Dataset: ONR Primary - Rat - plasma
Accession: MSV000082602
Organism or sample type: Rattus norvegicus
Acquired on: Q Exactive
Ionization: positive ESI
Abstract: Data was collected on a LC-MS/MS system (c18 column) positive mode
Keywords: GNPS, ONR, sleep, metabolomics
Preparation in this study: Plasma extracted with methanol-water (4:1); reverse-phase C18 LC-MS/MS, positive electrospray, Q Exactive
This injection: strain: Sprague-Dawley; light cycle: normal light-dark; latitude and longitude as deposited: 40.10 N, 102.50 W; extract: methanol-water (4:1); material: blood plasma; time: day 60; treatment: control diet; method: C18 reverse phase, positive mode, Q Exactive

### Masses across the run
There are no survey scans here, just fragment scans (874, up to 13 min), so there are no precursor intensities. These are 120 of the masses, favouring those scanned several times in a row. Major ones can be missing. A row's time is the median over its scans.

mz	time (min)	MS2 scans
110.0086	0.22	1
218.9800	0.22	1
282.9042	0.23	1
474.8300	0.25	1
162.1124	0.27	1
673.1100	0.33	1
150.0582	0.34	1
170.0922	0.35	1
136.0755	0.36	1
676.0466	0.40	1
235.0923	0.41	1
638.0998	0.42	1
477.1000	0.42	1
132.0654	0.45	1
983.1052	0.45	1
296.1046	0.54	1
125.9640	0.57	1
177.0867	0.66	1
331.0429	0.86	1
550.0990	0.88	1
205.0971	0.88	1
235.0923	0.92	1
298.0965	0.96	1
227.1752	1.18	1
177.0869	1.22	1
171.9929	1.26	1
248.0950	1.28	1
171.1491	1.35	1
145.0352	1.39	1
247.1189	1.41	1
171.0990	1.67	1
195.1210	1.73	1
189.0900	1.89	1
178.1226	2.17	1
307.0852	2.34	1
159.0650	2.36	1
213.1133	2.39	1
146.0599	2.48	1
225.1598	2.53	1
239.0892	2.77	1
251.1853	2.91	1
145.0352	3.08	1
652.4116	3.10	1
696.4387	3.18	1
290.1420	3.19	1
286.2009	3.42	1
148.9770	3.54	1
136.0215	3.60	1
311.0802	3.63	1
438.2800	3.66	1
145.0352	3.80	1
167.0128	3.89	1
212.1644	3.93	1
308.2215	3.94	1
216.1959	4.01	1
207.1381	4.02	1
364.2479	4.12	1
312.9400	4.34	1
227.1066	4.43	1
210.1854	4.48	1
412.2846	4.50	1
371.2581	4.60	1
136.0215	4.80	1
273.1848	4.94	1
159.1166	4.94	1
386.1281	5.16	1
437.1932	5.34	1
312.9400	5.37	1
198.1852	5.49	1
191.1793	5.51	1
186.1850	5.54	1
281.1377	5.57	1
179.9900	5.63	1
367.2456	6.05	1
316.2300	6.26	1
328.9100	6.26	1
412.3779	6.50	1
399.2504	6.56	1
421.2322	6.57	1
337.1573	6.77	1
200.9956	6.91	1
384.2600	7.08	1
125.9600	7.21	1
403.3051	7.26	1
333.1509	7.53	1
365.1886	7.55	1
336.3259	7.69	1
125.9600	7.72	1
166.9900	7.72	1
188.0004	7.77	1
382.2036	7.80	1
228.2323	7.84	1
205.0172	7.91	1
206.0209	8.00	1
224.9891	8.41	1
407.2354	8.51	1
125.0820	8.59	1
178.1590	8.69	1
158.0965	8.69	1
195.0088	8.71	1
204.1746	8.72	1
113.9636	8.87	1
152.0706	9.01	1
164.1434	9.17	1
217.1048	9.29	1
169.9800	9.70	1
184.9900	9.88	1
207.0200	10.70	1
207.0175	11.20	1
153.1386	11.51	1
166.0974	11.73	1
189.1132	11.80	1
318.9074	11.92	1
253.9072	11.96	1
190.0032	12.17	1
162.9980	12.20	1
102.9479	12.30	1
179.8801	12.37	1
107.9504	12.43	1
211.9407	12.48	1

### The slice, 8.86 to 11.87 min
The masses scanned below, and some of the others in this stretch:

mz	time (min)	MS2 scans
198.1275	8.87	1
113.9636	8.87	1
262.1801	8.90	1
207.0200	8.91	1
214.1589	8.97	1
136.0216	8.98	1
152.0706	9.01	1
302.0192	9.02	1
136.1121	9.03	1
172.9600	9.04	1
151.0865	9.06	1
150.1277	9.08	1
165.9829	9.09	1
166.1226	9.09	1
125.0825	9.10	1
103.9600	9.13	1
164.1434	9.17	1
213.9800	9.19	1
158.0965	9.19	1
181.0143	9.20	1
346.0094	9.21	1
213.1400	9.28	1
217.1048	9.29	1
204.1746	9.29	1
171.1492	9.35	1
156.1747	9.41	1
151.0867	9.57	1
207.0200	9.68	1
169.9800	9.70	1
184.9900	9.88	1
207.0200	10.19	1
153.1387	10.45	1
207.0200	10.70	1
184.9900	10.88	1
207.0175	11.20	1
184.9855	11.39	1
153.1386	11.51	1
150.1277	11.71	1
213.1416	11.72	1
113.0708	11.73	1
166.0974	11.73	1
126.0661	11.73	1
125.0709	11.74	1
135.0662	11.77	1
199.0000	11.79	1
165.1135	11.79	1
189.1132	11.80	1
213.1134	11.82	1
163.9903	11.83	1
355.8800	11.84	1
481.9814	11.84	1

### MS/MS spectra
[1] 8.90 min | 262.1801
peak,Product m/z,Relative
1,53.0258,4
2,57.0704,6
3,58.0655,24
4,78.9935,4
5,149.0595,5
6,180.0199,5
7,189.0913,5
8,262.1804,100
The ion is C16H24NO2+.
Annotated peaks: 57.0704 = C4H9+; 58.0655 = C3H8N+; 149.0595 = C9H9O2+; 189.0913 = C12H13O2+ (loss of C4H11N); 262.1804 = C16H24NO2+ precursor

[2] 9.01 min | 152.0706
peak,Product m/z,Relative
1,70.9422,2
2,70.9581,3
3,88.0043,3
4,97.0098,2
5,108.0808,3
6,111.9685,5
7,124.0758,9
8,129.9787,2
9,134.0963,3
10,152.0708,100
Ion C8H10NO2+, likely [M+H]+ of C8H9NO2; structure open.

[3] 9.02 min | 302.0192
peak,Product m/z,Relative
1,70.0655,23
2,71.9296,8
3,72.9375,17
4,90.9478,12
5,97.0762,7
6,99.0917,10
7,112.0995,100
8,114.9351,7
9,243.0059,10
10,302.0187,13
No confident formula. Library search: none.

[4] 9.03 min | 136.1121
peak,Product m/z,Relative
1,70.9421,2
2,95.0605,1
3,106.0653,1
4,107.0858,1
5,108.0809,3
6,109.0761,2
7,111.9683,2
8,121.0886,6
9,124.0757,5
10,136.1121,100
The ion is C9H14N+.

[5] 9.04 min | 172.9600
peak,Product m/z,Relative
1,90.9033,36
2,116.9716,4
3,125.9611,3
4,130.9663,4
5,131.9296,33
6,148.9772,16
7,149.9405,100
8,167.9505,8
Likely inorganic or metal-containing ion.

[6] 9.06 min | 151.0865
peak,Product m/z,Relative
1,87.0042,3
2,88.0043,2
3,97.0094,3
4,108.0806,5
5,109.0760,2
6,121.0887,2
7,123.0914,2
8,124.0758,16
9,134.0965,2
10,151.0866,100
Ion C8H11N2O+, likely [M+H]+ of C8H10N2O; structure open.
Annotated peaks: 108.0806 = C7H10N+ (loss of HNCO); 109.0760 = C6H9N2+ (loss of C2H2O); 123.0914 = C7H11N2+ (loss of CO); 124.0758 = C7H10NO+ (loss of HCN); 151.0866 = C8H11N2O+ precursor

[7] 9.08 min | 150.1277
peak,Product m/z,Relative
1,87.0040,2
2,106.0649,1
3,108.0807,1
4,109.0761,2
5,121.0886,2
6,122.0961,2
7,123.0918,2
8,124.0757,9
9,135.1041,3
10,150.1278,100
The ion is C10H16N+.

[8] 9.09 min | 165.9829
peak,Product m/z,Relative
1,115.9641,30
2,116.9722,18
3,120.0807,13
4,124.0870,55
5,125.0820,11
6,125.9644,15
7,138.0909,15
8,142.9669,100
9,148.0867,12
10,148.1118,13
Likely inorganic or metal-containing ion. This scan alone may not settle the call.

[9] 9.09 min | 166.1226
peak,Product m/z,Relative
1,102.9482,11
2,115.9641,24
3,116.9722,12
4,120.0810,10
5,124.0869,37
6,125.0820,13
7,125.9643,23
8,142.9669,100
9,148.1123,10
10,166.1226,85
Ion formula probably C10H16NO+. The call may need more than this one scan.

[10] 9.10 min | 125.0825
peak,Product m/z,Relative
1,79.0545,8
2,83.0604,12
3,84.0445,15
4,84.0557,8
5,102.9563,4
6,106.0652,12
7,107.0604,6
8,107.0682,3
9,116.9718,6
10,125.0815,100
Ion formula probably C5H9N4+.

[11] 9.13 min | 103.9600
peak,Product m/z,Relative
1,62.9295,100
Likely inorganic or metal-containing ion. This scan alone may not settle the call.

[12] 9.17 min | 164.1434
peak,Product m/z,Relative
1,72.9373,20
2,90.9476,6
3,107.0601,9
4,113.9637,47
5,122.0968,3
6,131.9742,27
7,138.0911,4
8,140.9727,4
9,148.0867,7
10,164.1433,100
Likely inorganic or metal-containing ion. This scan alone may not settle the call.

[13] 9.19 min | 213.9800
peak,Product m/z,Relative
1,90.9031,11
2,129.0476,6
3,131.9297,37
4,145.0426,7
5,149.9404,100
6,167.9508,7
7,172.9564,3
Likely inorganic or metal-containing ion.

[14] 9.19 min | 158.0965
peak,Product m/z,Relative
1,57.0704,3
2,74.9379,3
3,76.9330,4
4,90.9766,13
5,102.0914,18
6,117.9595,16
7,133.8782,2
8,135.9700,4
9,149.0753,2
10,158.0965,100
Likely inorganic or metal-containing ion. This scan alone may not settle the call.

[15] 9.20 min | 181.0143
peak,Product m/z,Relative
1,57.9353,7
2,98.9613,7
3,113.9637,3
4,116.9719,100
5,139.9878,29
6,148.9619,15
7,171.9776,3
Likely inorganic or metal-containing ion.

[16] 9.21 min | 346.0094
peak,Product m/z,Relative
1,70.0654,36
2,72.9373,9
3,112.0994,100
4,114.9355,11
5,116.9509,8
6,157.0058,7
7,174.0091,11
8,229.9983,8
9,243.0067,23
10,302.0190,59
Neutral losses: CO2 to 302.0190. No confident formula. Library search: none.

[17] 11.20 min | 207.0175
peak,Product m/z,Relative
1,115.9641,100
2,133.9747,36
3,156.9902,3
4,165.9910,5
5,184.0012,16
Likely inorganic or metal-containing ion.

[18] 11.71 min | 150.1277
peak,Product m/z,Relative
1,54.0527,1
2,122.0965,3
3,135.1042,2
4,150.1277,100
The ion is C10H16N+.
Annotated peaks: 122.0965 = C8H12N+ (loss of C2H4); 135.1042 = C9H13N+•; 150.1277 = C10H16N+ precursor

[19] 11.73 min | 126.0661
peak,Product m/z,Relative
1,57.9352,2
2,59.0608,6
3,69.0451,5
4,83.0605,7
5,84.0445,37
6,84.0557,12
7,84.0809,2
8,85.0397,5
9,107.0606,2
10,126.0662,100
Neutral losses: C2H2O to 84.0557, HNCO to 83.0605. Formula candidates: C5H8N3O+ 0.88. If C5H8N3O+: peaks explained: 85.0397 C3H5N2O+, 84.0557 C3H6N3+, 84.0445 C4H6NO+, 83.0605 C4H7N2+, 69.0451 C3H5N2+, 59.0608 C2H7N2+. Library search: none.

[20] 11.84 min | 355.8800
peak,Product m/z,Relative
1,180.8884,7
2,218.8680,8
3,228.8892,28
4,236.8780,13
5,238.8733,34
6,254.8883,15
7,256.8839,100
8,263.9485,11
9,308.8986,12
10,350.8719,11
Likely inorganic or metal-containing ion.

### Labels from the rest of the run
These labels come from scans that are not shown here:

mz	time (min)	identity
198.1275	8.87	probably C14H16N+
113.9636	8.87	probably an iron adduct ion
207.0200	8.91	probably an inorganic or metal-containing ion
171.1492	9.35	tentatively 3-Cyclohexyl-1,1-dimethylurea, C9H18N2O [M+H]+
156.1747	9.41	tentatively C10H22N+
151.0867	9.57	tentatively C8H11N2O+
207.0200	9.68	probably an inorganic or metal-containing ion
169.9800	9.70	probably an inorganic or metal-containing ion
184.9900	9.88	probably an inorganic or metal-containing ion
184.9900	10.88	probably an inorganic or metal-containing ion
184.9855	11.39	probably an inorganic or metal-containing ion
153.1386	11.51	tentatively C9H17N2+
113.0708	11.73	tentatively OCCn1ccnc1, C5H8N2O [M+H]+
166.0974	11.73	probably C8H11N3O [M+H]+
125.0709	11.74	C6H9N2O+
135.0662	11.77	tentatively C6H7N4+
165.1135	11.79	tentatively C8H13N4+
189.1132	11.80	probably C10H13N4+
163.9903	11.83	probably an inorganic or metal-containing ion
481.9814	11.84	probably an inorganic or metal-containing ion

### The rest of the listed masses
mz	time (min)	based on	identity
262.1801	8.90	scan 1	C16H24NO2+
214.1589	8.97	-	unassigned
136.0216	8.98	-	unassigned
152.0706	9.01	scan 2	probably C8H9NO2 [M+H]+
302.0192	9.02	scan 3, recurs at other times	unassigned (perhaps background, or a peak's tail)
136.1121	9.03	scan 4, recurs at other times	probably C9H14N+ (perhaps background, or a peak's tail)
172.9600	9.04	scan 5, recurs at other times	probably an inorganic or metal-containing ion (perhaps background, or a peak's tail)
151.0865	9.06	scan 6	probably C8H10N2O [M+H]+
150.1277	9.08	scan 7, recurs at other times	probably C10H16N+ (perhaps background, or a peak's tail)
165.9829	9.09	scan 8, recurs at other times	probably an inorganic or metal-containing ion (perhaps background, or a peak's tail)
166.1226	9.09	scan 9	tentatively C10H16NO+
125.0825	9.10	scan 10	tentatively C5H9N4+
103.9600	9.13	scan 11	probably an inorganic or metal-containing ion
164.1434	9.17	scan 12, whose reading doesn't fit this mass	unassigned
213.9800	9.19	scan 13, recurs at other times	probably an inorganic or metal-containing ion (perhaps background, or a peak's tail)
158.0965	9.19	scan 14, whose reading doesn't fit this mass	unassigned
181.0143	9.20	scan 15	probably an inorganic or metal-containing ion
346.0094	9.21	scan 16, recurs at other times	unassigned (perhaps background, or a peak's tail)
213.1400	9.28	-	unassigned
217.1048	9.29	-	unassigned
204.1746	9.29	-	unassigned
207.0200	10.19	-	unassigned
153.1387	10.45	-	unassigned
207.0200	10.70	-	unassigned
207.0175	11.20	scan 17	probably an inorganic or metal-containing ion
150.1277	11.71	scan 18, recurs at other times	C10H16N+ (perhaps background, or a peak's tail)
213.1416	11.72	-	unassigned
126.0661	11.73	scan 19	unassigned
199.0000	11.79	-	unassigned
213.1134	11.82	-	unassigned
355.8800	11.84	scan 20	probably an inorganic or metal-containing ion